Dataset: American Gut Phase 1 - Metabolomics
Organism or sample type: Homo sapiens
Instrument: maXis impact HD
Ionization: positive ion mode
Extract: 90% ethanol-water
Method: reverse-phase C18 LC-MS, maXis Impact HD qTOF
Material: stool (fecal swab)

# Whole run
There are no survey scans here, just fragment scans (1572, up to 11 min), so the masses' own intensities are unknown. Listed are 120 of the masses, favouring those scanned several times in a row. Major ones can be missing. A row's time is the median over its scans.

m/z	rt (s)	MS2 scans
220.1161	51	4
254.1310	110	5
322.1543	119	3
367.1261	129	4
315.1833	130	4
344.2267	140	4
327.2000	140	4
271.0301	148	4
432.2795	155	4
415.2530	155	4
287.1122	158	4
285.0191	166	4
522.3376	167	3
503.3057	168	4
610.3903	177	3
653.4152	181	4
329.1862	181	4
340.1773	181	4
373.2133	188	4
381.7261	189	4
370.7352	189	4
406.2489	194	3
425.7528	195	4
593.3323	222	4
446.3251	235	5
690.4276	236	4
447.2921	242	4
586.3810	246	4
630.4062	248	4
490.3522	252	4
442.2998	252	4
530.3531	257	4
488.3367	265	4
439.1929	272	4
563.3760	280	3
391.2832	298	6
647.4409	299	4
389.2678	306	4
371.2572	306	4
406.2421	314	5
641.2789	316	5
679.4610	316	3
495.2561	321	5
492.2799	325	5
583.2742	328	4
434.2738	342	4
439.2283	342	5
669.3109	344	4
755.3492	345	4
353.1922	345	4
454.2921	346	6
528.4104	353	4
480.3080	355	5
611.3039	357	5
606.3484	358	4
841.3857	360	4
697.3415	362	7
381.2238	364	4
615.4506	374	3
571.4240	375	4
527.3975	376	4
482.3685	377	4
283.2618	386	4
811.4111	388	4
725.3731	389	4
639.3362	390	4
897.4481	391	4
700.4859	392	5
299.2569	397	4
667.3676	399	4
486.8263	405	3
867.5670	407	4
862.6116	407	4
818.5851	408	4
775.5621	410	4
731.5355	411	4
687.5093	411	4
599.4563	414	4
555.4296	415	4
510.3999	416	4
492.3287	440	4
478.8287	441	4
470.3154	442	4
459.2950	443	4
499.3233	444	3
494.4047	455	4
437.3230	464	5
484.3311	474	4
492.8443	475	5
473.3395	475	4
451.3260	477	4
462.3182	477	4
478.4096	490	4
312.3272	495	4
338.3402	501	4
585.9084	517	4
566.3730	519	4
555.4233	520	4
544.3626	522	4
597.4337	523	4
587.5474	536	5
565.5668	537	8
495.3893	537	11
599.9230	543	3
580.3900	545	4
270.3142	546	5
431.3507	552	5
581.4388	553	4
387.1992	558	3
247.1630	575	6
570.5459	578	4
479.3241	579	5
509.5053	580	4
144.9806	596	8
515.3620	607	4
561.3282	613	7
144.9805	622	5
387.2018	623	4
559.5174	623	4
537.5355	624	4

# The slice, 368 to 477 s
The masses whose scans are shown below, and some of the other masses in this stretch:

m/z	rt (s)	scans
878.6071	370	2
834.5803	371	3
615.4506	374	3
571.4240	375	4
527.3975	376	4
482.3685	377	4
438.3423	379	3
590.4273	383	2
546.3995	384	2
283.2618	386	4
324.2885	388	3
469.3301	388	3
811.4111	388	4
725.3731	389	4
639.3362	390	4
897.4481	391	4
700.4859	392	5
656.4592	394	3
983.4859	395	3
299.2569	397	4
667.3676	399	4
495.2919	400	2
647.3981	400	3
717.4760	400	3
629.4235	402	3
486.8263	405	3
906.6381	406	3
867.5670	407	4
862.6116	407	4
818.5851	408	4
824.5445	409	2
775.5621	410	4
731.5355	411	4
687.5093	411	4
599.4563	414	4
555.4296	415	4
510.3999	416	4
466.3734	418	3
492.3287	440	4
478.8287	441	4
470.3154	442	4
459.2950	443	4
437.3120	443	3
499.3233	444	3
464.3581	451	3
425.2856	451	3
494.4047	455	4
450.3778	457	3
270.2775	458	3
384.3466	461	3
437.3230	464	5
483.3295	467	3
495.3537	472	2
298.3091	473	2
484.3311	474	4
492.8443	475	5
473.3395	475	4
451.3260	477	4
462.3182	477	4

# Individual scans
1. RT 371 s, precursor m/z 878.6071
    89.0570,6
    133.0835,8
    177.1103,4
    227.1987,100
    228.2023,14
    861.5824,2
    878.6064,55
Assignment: Ion formula probably C42H88NO17+. Another ion of the same compound would help confirm this.

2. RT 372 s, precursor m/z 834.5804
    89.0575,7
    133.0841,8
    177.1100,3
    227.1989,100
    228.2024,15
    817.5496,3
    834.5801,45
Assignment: [M+NH4]+ of C40H80O16; probably CCCCCCCCCCCC(=O)OCCOCCOCCOCCOCCOCCOCCOCCOCCOCCOCCOCCOCCOCCO or a near isomer. Confidence 0.76.
Peaks:
- 227.1989 C14H27O2+
- 834.5801 C40H84NO16+ precursor

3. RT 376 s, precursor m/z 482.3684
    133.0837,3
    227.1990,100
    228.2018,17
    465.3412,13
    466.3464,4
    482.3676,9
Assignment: [M+NH4]+ of C24H48O8; probably CCCCCCCCCCCC(=O)OCCOCCOCCOCCOCCOCCO or a near isomer. Confidence 0.77.
Peaks:
- 227.1990 C14H27O2+
- 465.3412 C24H49O8+ (NH3 lost)
- 482.3676 C24H52NO8+ precursor

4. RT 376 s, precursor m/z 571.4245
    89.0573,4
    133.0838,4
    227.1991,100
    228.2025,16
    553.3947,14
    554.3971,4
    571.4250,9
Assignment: Ranked ion formulas (unconfirmed): C33H55N4O4+ 0.09. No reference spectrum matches.

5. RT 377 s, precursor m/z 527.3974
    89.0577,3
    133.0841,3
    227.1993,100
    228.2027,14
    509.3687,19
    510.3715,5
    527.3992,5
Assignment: Ranked ion formulas (unconfirmed): C31H51N4O3+ 0.10. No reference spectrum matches.

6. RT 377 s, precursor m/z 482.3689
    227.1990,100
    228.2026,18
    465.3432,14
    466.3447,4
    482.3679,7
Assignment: [M+NH4]+ of C24H48O8; probably CCCCCCCCCCCC(=O)OCCOCCOCCOCCOCCOCCO or a near isomer. Confidence 0.77. Likely class: Fatty Acyls.
Peaks:
- 227.1990 C14H27O2+
- 465.3432 C24H49O8+ (NH3 lost)
- 482.3679 C24H52NO8+ precursor

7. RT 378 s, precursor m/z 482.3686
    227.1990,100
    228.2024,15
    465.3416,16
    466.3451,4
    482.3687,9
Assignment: [M+NH4]+ of C24H48O8; probably CCCCCCCCCCCC(=O)OCCOCCOCCOCCOCCOCCO or a near isomer. Confidence 0.77.
Peaks:
- 227.1990 C14H27O2+
- 465.3416 C24H49O8+ (NH3 lost)
- 482.3687 C24H52NO8+ precursor

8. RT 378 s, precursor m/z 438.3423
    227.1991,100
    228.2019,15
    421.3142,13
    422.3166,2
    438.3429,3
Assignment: [M+NH4]+ of C22H44O7; probably CCCCCCCCCCCC(=O)OCCOCCOCCOCCOCCO or a near isomer. Confidence 0.75.
Peaks:
- 227.1991 C14H27O2+
- 421.3142 C22H45O7+ (NH3 lost)
- 438.3429 C22H48NO7+ precursor

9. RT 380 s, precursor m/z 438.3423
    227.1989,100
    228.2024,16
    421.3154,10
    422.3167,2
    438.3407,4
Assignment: [M+NH4]+ of C22H44O7; probably CCCCCCCCCCCC(=O)OCCOCCOCCOCCOCCO or a near isomer. Confidence 0.75. Likely class: Fatty Acyls.
Peaks:
- 227.1989 C14H27O2+
- 421.3154 C22H45O7+ (NH3 lost)
- 438.3407 C22H48NO7+ precursor

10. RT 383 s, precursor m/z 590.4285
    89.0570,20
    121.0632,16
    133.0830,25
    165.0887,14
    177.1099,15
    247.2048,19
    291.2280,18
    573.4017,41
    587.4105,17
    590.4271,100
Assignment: The ion is C31H60NO9+. This scan alone may not settle the call.

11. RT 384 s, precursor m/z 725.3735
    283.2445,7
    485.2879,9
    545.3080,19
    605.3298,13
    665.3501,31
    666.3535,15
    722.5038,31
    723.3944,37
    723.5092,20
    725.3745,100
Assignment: Ion formula probably C35H58NaO14+. This scan alone may not settle the call.

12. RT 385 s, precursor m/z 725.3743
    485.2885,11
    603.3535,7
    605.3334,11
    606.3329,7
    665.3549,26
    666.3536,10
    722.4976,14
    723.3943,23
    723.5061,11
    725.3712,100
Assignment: Ion formula probably C35H58NaO14+. This scan alone may not settle the call. Confidence 0.82.
Peaks:
- 485.2885 C27H42NaO6+
- 603.3535 C34H51O9+
- 605.3334 C33H49O10+
- 606.3329 C31H51NaO10+•
- 665.3549 C35H53O12+
- 666.3536 C33H55NaO12+•
- 725.3712 C35H58NaO14+ precursor

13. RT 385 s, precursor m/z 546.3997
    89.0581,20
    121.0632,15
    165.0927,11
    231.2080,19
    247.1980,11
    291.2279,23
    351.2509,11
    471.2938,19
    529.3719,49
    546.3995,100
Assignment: Likely formula C29H52O8 ([M+NH4]+, ion C29H56NO8+).

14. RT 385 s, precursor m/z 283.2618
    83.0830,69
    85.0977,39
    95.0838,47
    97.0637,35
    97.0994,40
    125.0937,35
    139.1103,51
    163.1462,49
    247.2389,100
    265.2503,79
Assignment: Ion formula probably C18H35O2+. Much of the strong signal is not assigned to this ion.

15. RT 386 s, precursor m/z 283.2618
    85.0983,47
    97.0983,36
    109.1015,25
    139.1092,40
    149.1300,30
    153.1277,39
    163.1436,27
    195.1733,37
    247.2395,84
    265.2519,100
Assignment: The ion is C18H35O2+. This scan alone may not settle the call.

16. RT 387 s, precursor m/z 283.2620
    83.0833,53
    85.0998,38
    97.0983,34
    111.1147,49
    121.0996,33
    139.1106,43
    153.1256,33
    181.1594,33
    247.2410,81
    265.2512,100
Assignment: Likely formula C18H34O2 ([M+H]+, ion C18H35O2+). Much of the strong signal is not assigned to this ion.

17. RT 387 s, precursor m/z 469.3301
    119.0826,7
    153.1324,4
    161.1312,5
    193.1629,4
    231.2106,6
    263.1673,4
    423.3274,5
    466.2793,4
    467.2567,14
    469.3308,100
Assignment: Ion formula probably C30H45O4+.

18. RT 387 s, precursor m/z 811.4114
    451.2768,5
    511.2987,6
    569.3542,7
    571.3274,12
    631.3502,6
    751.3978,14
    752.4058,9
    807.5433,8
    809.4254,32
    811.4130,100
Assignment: Ion formula probably C41H63O16+. This scan alone may not settle the call.

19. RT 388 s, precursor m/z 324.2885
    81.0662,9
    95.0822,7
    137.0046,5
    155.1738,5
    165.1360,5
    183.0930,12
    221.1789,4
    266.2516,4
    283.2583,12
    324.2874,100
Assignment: Ion formula probably C20H38NO2+.

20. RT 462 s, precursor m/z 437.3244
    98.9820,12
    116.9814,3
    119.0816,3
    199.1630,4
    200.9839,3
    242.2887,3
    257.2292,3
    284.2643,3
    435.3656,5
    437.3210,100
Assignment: Ion formula probably C24H46NaO5+. Another ion of the same compound would help confirm this.

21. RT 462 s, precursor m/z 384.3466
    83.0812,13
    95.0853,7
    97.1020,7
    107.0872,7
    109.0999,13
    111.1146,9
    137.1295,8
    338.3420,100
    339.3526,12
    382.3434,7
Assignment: Likely formula C23H45NO3 ([M+H]+, ion C23H46NO3+). Confidence 0.81.
Peaks:
- 95.0853 C7H11+
- 338.3420 C22H44NO+ (CH2O2 lost)
Ranked candidates for C23H45NO3 [M+H]+:
- 10% 5-(octadecylamino)-5-oxopentanoic acid, CCCCCCCCCCCCCCCCCCNC(=O)CCCC(=O)O
- 90% not listed

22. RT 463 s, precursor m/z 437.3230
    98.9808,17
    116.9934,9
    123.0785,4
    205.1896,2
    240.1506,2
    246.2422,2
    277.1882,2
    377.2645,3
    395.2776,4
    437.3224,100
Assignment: Ion formula probably C24H46NaO5+. Another ion of the same compound would help confirm this.

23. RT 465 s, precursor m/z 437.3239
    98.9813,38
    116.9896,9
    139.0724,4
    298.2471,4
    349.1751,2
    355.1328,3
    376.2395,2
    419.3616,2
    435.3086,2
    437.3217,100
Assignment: Ion formula probably C24H46NaO5+. Another ion of the same compound would help confirm this.

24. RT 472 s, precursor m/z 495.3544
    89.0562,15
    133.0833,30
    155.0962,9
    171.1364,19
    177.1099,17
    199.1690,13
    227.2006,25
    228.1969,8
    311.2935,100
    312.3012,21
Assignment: Ion formula probably C24H52N2O6P+. This scan alone may not settle the call. Confidence 0.80.
Peaks:
- 199.1690 C12H23O2+
- 227.2006 C14H27O2+
- 311.2935 C20H39O2+ (C4H13N2O4P lost)

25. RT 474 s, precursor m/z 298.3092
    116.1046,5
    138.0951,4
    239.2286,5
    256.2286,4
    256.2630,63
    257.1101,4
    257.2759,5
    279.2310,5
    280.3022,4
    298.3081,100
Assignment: Likely formula C19H39NO ([M+H]+, ion C19H40NO+). This scan alone may not settle the call. Confidence 0.92.
Peaks:
- 256.2630 C16H34NO+ (C3H6 lost)
- 298.3081 C19H40NO+ precursor
Ranked candidates for C19H39NO [M+H]+:
- 15% Hexadecanoic acid propylamide, CCCCCCCCCCCCCCCC(=O)NCCC
- 5% Palmitoylisopropylamide, CCCCCCCCCCCCCCCC(=O)NC(C)C
- 80% not listed

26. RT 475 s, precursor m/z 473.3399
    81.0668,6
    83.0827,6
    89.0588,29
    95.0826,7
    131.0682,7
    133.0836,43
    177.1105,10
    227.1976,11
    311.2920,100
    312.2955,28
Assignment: Tentatively Phylloquinone, CC(=CCC1=C(C)C(=O)c2ccccc2C1=O)CCCC(C)CCCC(C)CCCC(C)C or a related isomer (C31H46O2, [M+Na]+). This scan alone may not settle the call. Confidence 0.54.
Peaks:
- 311.2920 C20H39O2+ (C11H7Na lost)

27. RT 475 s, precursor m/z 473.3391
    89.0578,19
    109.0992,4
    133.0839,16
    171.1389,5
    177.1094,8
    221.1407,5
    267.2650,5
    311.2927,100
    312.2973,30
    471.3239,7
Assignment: Tentatively Phylloquinone, CC(=CCC1=C(C)C(=O)c2ccccc2C1=O)CCCC(C)CCCC(C)CCCC(C)C or a related isomer (C31H46O2, [M+Na]+). This scan alone may not settle the call. Confidence 0.54.
Peaks:
- 311.2927 C20H39O2+ (C11H7Na lost)

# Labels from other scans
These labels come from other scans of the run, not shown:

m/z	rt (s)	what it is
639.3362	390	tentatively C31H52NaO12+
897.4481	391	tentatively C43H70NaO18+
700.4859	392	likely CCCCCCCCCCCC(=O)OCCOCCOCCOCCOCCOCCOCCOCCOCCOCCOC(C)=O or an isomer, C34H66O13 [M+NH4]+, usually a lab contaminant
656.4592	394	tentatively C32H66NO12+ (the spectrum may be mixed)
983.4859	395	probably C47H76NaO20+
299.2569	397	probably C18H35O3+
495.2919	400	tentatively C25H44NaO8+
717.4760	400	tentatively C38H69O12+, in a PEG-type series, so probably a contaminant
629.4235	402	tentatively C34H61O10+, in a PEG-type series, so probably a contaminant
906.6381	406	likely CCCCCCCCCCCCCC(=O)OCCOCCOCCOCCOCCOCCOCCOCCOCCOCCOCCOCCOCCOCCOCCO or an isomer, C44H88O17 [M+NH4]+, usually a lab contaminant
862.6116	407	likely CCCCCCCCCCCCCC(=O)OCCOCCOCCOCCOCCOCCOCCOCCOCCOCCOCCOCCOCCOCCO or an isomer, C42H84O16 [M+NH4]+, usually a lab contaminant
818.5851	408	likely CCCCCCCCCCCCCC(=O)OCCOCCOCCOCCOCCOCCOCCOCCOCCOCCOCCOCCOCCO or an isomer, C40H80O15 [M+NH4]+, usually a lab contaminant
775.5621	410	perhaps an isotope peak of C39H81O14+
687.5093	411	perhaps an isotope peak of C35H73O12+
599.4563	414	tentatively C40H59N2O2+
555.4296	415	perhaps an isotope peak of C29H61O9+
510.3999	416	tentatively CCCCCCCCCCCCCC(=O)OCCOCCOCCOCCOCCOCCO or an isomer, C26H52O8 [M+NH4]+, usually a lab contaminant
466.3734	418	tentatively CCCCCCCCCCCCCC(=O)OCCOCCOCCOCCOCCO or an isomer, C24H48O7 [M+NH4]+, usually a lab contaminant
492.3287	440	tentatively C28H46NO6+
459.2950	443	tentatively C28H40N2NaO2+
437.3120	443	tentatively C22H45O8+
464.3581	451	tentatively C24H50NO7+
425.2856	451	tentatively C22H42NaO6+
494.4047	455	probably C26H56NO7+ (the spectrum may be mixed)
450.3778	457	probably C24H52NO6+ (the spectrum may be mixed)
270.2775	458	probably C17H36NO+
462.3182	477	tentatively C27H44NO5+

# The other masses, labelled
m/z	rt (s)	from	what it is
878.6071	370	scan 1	tentatively C42H88NO17+
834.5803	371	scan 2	likely CCCCCCCCCCCC(=O)OCCOCCOCCOCCOCCOCCOCCOCCOCCOCCOCCOCCOCCOCCO or an isomer, C40H80O16 [M+NH4]+, usually a lab contaminant
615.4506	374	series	probably an ethoxylated polymer, one of a series with steps of C2H4O
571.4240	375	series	probably an ethoxylated polymer, one of a series with steps of C2H4O
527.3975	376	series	probably an ethoxylated polymer, one of a series with steps of C2H4O
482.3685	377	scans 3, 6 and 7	likely CCCCCCCCCCCC(=O)OCCOCCOCCOCCOCCOCCO or an isomer, C24H48O8 [M+NH4]+, usually a lab contaminant
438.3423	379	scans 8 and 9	likely CCCCCCCCCCCC(=O)OCCOCCOCCOCCOCCO or an isomer, C22H44O7 [M+NH4]+, usually a lab contaminant
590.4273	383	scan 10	probably C31H60NO9+
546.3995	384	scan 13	probably C29H52O8 [M+NH4]+
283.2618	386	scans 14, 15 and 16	probably C18H34O2 [M+H]+ (the spectrum may be mixed)
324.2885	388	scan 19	tentatively C20H38NO2+
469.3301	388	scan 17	tentatively C30H45O4+
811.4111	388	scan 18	tentatively C41H63O16+
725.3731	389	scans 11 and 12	tentatively C35H58NaO14+
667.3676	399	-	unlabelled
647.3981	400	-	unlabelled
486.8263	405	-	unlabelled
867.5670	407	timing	probably [M+Na]+ of the molecule that gives 862.6116 (C42H84O16), usually a lab contaminant
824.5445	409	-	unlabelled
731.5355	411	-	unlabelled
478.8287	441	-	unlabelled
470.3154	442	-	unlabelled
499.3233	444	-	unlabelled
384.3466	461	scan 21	probably C23H45NO3 [M+H]+
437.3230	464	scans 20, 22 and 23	tentatively C24H46NaO5+
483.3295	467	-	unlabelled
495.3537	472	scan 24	tentatively C24H52N2O6P+
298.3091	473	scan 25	probably C19H39NO [M+H]+
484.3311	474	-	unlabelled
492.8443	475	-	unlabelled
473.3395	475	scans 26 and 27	tentatively Phylloquinone or an isomer, C31H46O2 [M+Na]+, though it lies in a PEG-type series
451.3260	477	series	probably an ethoxylated polymer, one of a series with steps of C2H4O

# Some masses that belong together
- At 407 s, 2 masses probably come from one molecule, likely CCCCCCCCCCCCCC(=O)OCCOCCOCCOCCOCCOCCOCCOCCOCCOCCOCCOCCOCCOCCO or an isomer (C42H84O16), usually a lab contaminant: 862.6116 [M+NH4]+ and 867.5670 [M+Na]+.